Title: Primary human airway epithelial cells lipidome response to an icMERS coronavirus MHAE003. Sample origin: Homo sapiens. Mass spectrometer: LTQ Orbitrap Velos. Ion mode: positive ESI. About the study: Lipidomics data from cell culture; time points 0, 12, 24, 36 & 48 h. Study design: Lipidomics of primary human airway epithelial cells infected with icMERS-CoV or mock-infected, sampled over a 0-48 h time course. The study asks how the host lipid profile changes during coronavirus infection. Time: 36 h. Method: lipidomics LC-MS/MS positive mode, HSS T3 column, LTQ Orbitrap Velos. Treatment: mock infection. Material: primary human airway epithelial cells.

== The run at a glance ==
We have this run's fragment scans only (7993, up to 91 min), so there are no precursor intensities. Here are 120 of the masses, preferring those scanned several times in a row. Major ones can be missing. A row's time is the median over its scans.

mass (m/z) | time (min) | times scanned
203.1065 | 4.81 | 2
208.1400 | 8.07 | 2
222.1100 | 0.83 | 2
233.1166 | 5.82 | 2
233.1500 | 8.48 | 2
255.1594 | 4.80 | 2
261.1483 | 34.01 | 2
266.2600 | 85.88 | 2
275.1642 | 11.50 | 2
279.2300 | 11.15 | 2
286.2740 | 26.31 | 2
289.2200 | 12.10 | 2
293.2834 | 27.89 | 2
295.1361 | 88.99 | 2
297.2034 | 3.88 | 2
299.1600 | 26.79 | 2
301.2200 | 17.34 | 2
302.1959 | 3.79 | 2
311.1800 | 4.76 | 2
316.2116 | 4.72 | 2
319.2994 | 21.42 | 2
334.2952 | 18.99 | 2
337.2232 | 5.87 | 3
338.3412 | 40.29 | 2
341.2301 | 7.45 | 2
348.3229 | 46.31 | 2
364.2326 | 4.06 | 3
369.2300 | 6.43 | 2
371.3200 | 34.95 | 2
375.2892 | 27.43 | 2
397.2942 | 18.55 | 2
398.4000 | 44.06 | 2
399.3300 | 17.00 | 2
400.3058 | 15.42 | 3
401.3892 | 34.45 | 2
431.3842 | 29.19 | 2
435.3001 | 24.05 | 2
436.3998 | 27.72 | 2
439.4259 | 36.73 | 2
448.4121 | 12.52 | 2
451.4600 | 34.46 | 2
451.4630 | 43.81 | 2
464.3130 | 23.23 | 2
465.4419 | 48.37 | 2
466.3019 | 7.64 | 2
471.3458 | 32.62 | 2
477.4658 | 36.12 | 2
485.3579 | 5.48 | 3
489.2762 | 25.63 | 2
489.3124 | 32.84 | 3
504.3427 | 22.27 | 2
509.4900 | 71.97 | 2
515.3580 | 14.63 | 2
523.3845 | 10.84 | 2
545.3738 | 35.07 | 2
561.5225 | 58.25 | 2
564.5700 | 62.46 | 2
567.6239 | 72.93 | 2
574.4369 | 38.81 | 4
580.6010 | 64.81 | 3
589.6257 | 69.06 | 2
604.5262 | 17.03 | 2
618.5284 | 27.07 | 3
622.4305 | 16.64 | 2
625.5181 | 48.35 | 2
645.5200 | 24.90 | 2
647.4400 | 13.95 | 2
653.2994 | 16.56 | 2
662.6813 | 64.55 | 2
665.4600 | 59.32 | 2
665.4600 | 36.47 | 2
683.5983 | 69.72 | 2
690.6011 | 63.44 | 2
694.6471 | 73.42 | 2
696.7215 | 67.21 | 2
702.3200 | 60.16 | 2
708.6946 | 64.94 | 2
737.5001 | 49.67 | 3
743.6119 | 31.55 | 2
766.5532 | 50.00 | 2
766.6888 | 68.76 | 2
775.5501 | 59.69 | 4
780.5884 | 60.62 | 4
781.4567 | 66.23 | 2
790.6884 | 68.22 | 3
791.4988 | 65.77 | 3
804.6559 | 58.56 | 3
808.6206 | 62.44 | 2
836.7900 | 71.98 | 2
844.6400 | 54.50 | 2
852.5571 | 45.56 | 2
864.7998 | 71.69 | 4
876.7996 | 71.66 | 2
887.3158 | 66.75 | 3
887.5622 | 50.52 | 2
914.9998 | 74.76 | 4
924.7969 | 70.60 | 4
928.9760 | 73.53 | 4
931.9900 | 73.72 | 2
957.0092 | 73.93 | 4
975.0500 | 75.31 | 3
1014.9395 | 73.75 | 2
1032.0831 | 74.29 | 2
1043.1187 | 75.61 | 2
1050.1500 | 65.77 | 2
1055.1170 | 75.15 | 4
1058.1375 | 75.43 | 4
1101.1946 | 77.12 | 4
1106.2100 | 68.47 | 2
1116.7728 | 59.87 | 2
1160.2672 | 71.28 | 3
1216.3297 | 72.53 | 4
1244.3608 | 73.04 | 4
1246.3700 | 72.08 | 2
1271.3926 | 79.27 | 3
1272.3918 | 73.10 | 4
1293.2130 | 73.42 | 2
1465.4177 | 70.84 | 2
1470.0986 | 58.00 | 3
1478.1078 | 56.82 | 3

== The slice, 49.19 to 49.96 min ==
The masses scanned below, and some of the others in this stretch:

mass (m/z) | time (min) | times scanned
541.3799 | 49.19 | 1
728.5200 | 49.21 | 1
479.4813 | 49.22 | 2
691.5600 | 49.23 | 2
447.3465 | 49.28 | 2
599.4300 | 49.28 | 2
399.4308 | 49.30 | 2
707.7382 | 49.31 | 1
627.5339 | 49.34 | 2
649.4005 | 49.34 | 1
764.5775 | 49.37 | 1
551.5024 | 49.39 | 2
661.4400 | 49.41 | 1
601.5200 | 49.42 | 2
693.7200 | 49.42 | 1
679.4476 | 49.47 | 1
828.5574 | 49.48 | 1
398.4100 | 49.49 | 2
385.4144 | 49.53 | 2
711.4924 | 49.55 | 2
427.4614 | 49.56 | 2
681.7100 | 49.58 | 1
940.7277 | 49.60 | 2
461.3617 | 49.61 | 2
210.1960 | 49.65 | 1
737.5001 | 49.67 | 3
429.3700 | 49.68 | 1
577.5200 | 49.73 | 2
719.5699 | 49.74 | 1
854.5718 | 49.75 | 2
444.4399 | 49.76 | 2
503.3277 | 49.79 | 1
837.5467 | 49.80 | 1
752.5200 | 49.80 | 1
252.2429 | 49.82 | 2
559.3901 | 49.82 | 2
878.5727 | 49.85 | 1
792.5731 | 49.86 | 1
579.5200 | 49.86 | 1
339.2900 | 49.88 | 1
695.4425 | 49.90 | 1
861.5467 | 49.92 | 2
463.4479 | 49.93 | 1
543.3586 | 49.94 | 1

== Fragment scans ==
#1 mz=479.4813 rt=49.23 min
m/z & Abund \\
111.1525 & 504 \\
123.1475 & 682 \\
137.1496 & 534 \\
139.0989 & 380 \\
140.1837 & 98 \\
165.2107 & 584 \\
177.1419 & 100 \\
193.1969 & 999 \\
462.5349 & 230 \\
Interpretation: Ion formula probably C32H63O2+. This scan alone may not settle the call. Much of the strong signal is not assigned to this ion.

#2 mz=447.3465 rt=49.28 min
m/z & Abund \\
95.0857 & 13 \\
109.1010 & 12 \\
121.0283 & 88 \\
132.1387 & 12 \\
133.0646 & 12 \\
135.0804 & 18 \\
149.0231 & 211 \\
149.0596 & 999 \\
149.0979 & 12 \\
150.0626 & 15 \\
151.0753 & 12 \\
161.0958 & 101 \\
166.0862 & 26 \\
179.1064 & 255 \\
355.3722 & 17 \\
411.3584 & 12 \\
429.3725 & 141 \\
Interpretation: Ion formula probably C28H47O4+.
Peaks: 179.1064 C11H15O2+; 161.0958 C11H13O+; 149.0596 C9H9O2+; 149.0231 C8H5O3+; 121.0283 C7H5O2+

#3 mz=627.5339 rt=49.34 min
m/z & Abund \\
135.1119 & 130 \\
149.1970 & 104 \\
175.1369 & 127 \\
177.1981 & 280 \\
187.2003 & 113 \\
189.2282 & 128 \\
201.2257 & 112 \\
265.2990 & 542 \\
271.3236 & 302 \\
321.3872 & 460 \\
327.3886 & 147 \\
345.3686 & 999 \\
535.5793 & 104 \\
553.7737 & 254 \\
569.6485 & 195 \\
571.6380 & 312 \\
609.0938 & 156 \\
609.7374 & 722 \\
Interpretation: Ion formula probably C41H71O4+.

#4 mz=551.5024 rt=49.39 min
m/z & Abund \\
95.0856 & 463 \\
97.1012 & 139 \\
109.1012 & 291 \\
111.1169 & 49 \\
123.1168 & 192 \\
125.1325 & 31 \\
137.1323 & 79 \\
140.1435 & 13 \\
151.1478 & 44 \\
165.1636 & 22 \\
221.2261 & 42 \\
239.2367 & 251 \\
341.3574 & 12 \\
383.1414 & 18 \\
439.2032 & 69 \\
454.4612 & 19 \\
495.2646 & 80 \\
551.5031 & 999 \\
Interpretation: The ion is C35H67O4+.
Peaks: 551.5031 precursor; 239.2367 C16H31O+; 221.2261 C16H29+; 165.1636 C12H21+; 151.1478 C11H19+; 137.1323 C10H17+; 125.1325 C9H17+; 123.1168 C9H15+; 111.1169 C8H15+; 109.1012 C8H13+; 97.1012 C7H13+; 95.0856 C7H11+

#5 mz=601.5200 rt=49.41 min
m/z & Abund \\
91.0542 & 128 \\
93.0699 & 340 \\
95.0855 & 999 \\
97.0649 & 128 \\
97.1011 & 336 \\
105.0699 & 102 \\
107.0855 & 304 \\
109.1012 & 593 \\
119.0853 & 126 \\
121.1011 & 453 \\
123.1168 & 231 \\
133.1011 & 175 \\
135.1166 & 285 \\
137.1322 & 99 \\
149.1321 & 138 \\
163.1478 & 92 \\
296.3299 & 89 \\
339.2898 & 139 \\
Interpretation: Ion C39H69O4+, likely [M+H-H2O]+ of C39H70O5; structure open.
Peaks: 339.2898 C21H39O3+; 163.1478 C12H19+; 149.1321 C11H17+; 137.1322 C10H17+; 135.1166 C10H15+; 133.1011 C10H13+; 123.1168 C9H15+; 121.1011 C9H13+; 119.0853 C9H11+; 109.1012 C8H13+; 107.0855 C8H11+; 105.0699 C8H9+; 97.1011 C7H13+; 97.0649 C6H9O+; 95.0855 C7H11+; 93.0699 C7H9+; 91.0542 C7H7+

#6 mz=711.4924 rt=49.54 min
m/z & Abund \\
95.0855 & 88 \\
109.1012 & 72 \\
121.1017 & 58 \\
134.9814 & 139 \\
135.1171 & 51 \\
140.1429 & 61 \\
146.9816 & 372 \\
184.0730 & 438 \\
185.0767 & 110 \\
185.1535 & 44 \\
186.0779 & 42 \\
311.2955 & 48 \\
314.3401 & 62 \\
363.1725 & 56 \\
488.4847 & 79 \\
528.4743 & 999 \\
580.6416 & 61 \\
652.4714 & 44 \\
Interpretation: By mass alone: 140.1429 C9H18N+, 135.1171 C10H15+, 121.1017 C9H13+, 109.1012 C8H13+, 95.0855 C7H11+. No formula scored well. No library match.

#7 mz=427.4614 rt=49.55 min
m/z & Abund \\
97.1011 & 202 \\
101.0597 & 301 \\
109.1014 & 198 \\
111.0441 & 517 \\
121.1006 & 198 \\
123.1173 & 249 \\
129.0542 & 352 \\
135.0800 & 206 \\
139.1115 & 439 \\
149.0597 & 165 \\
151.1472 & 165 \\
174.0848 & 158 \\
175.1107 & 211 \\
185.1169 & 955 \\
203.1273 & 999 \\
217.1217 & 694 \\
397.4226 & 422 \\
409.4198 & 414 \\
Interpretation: By mass alone: 123.1173 C9H15+, 109.1014 C8H13+, 97.1011 C7H13+. No formula scored well. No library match.

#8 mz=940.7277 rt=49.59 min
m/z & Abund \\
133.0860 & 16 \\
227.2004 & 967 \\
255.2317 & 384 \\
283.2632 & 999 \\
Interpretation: Tentatively CCCCCCCCCCCCCCCC(=O)OCCOCCOCCOCCOCCOCCOCCOCCOCCOCCOCCOC(=O)CCCCCCCCCCC or a related isomer (C50H98O14, [M+NH4]+).
Peaks: 283.2632 C18H35O2+; 255.2317 C16H31O2+; 227.2004 C14H27O2+

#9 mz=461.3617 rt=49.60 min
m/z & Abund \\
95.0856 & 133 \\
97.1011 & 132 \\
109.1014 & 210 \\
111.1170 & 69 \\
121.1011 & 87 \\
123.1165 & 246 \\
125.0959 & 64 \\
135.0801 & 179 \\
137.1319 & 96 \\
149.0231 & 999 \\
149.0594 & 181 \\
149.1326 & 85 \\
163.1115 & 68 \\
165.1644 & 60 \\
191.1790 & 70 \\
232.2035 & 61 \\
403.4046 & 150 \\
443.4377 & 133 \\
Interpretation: Ion formula probably C29H49O4+.
Candidates for C29H48O4 [M+H]+, with the chance of each: 14% 1-O-decyl 2-O-undecyl benzene-1,2-dicarboxylate, CCCCCCCCCCCOC(=O)c1ccccc1C(=O)OCCCCCCCCCC; 3% 1-O-decyl 2-O-(9-methyldecyl) benzene-1,2-dicarboxylate, CCCCCCCCCCOC(=O)c1ccccc1C(=O)OCCCCCCCCC(C)C; 83% none of these
Peaks: 191.1790 C14H23+; 165.1644 C12H21+; 163.1115 C11H15O+; 149.1326 C11H17+; 149.0594 C9H9O2+; 149.0231 C8H5O3+; 137.1319 C10H17+; 135.0801 C9H11O+; 125.0959 C8H13O+; 123.1165 C9H15+; 121.1011 C9H13+; 111.1170 C8H15+; 109.1014 C8H13+; 97.1011 C7H13+; 95.0856 C7H11+

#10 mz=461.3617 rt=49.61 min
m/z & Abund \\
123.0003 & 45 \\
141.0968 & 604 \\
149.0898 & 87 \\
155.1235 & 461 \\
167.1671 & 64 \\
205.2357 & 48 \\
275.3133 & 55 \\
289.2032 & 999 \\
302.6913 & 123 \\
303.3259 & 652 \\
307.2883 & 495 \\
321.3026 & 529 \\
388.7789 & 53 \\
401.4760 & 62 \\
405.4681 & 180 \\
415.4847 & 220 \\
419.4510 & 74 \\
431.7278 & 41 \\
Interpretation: The ion is C29H49O4+. This scan alone may not settle the call. Much of the strong signal is not assigned to this ion.

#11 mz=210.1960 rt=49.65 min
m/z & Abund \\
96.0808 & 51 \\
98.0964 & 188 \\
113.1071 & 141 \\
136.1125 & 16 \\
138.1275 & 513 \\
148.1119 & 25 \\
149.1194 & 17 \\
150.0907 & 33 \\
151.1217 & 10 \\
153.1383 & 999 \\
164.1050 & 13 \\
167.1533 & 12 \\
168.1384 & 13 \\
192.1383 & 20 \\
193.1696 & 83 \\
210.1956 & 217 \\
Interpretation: Ion C12H24N3+, likely [M+H]+ of C12H23N3; structure open.
Peaks: 210.1956 precursor; 193.1696 C12H21N2+ (NH3 lost); 153.1383 C9H17N2+ (C3H7N lost); 138.1275 C9H16N+ (C3H8N2 lost); 113.1071 C6H13N2+ (C6H11N lost); 98.0964 C6H12N+ (C6H12N2 lost); 96.0808 C6H10N+ (C6H14N2 lost)

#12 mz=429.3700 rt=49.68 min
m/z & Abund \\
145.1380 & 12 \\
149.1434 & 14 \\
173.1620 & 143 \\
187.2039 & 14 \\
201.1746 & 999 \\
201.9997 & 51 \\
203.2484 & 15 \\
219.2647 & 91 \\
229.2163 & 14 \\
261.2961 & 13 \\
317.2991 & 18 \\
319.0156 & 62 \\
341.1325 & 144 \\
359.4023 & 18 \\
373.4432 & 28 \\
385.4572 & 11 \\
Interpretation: Ion formula probably C29H49O2+. This scan alone may not settle the call.

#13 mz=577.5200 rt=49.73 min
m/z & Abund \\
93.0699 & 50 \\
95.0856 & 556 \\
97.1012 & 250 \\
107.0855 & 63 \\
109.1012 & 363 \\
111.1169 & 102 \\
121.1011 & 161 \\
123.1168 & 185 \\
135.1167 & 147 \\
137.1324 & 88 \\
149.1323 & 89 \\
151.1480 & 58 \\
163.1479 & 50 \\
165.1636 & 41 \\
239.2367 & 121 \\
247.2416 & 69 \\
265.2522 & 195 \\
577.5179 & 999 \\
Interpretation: The ion is C37H69O4+.
Peaks: 577.5179 precursor; 265.2522 C18H33O+; 247.2416 C18H31+; 239.2367 C16H31O+; 165.1636 C12H21+; 163.1479 C12H19+; 151.1480 C11H19+; 149.1323 C11H17+; 137.1324 C10H17+; 135.1167 C10H15+; 123.1168 C9H15+; 121.1011 C9H13+; 111.1169 C8H15+; 109.1012 C8H13+; 107.0855 C8H11+; 97.1012 C7H13+; 95.0856 C7H11+; 93.0699 C7H9+

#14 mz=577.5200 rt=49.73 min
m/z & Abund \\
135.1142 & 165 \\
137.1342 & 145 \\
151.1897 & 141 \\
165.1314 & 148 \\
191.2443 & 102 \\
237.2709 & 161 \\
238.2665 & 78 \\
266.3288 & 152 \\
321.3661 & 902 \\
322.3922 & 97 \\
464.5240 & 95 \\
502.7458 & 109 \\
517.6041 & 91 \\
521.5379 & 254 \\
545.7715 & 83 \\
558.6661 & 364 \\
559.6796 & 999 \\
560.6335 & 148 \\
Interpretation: The ion is C37H69O4+. This scan alone may not settle the call.

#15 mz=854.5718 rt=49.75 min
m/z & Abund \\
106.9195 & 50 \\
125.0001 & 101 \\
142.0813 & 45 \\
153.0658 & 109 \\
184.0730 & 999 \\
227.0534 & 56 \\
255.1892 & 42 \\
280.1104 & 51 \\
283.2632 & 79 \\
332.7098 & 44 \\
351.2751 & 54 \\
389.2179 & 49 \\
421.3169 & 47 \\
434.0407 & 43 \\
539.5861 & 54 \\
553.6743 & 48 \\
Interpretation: PC 42:10, C50H80NO8P, [M+H]+; phosphatidylcholine by its class-specific fragments.
Peaks: 283.2632 C18H35O2+; 184.0730 C5H15NO4P+; 125.0001 C2H6O4P+

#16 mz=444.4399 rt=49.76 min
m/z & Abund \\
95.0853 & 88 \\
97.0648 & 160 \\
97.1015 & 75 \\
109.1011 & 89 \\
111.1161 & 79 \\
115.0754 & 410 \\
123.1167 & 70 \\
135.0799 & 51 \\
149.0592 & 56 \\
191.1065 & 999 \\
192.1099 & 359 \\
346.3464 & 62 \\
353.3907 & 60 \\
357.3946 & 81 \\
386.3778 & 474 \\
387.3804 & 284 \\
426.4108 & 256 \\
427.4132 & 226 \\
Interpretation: Ion formula probably C27H58NO3+.

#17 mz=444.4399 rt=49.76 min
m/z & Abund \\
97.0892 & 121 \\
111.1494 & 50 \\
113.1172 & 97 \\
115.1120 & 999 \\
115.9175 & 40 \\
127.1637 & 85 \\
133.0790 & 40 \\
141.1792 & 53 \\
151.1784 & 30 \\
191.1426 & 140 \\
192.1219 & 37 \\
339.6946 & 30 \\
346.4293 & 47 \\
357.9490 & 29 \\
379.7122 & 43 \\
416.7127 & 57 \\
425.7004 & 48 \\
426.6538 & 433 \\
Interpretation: Ion formula probably C27H58NO3+.
Peaks: 115.1120 C7H15O+

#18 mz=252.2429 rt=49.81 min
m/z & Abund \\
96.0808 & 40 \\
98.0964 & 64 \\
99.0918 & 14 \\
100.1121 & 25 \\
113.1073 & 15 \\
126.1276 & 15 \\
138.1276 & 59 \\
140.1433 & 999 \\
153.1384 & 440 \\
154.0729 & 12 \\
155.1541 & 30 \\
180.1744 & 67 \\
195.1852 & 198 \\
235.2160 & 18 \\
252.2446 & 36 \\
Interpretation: Ion C15H30N3+, likely [M+H]+ of C15H29N3; structure open.
Peaks: 252.2446 precursor; 195.1852 C12H23N2+ (C3H7N lost); 180.1744 C12H22N+ (C3H8N2 lost); 153.1384 C9H17N2+ (C6H13N lost); 140.1433 C9H18N+ (C6H12N2 lost); 138.1276 C9H16N+ (C6H14N2 lost); 98.0964 C6H12N+ (C9H18N2 lost); 96.0808 C6H10N+ (C9H20N2 lost)

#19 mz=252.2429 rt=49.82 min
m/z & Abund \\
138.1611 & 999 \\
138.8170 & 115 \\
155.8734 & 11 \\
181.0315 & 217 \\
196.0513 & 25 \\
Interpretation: The ion is C15H30N3+. This scan alone may not settle the call. Much of the strong signal is not assigned to this ion.

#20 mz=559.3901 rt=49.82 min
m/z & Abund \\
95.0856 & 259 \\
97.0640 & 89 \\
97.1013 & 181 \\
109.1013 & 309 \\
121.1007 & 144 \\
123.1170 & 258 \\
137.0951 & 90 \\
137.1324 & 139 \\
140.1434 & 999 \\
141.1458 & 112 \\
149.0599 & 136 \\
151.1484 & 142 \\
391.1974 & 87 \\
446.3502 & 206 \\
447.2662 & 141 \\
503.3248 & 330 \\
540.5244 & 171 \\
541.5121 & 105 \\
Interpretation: By mass alone: 151.1484 C11H19+, 140.1434 C9H18N+, 137.1324 C10H17+, 123.1170 C9H15+, 109.1013 C8H13+, 97.1013 C7H13+, 95.0856 C7H11+. No formula scored well. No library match.

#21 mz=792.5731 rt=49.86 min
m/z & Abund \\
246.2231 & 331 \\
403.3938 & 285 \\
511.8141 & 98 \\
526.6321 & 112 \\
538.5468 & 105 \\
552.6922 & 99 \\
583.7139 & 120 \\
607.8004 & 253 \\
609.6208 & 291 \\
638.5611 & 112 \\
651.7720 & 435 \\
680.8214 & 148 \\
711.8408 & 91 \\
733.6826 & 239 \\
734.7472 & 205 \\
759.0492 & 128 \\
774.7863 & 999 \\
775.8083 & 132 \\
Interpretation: Ion formula probably C42H83NO10P+. Much of the strong signal is not assigned to this ion.

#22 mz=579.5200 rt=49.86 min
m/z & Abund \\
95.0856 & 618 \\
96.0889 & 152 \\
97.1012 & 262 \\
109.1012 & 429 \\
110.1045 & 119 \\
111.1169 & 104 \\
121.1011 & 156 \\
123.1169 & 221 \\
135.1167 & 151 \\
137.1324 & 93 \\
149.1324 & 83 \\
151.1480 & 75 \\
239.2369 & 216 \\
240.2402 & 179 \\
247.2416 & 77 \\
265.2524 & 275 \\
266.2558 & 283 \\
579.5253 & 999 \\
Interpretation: By mass alone: 151.1480 C11H19+, 149.1324 C11H17+, 137.1324 C10H17+, 135.1167 C10H15+, 123.1169 C9H15+, 121.1011 C9H13+, 111.1169 C8H15+, 109.1012 C8H13+, 97.1012 C7H13+, 95.0856 C7H11+. No formula scored well. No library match.

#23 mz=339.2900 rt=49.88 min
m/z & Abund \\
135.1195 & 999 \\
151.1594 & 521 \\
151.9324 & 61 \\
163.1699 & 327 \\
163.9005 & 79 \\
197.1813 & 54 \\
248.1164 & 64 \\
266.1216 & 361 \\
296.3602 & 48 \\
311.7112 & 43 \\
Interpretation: Ion formula probably C21H39O3+. This scan alone may not settle the call. Much of the strong signal is not assigned to this ion.

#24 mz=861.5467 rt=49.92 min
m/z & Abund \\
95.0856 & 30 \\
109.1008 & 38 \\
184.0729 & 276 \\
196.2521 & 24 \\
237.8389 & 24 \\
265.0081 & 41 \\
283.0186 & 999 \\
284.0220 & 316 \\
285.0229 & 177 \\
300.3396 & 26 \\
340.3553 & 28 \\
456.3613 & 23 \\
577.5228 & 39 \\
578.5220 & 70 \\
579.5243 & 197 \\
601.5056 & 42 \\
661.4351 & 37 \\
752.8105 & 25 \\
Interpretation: Ion formula probably C43H83NaO13P+.
Peaks: 283.0186 C6H13NaO9P+; 265.0081 C6H11NaO8P+

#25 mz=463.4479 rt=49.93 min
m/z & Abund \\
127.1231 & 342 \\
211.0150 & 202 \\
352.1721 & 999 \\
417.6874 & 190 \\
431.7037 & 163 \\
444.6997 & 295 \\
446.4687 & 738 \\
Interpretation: Ion formula probably C27H55N6+. This scan alone may not settle the call.

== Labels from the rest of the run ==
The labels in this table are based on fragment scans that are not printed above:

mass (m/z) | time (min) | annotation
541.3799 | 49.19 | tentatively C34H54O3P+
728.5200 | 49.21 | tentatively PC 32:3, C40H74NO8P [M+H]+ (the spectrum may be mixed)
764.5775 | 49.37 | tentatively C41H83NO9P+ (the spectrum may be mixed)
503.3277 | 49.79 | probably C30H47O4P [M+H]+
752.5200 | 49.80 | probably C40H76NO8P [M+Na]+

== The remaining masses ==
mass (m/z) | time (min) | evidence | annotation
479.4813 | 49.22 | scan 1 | tentatively C32H63O2+ (the spectrum may be mixed)
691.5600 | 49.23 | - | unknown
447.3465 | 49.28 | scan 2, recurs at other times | tentatively C28H47O4+ (perhaps background, or a peak's tail)
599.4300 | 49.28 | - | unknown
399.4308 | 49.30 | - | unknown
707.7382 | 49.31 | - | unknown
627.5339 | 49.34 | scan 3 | tentatively C41H71O4+
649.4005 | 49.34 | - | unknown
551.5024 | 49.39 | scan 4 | C35H67O4+
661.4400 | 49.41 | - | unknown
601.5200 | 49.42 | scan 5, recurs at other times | probably C39H70O5 [M+H-H2O]+ (perhaps background, or a peak's tail)
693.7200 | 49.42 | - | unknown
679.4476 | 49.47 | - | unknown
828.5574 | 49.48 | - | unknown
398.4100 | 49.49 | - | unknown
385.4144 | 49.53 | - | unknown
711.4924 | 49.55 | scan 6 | unknown
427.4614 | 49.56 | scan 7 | unknown
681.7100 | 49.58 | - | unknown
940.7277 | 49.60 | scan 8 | tentatively CCCCCCCCCCCCCCCC(=O)OCCOCCOCCOCCOCCOCCOCCOCCOCCOCCOCCOC(=O)CCCCCCCCCCC or an isomer, C50H98O14 [M+NH4]+, usually a lab contaminant
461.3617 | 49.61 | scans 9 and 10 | tentatively C29H49O4+
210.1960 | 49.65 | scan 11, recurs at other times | probably C12H23N3 [M+H]+ (perhaps background, or a peak's tail)
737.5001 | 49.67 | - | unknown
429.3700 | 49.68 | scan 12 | tentatively C29H49O2+
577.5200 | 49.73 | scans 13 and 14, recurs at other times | C37H69O4+ (perhaps background, or a peak's tail)
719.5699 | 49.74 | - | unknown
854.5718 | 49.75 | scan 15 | PC 42:10, C50H80NO8P [M+H]+
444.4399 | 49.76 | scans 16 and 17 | tentatively C27H58NO3+
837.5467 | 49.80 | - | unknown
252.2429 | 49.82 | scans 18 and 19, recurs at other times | probably C15H29N3 [M+H]+ (perhaps background, or a peak's tail)
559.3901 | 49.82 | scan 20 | unknown
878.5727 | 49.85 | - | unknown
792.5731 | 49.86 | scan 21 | tentatively C42H83NO10P+ (the spectrum may be mixed)
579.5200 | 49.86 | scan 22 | unknown
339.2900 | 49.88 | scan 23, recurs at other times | tentatively C21H39O3+ (the spectrum may be mixed) (perhaps background, or a peak's tail)
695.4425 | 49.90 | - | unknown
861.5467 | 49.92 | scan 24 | tentatively C43H83NaO13P+
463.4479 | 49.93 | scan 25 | tentatively C27H55N6+
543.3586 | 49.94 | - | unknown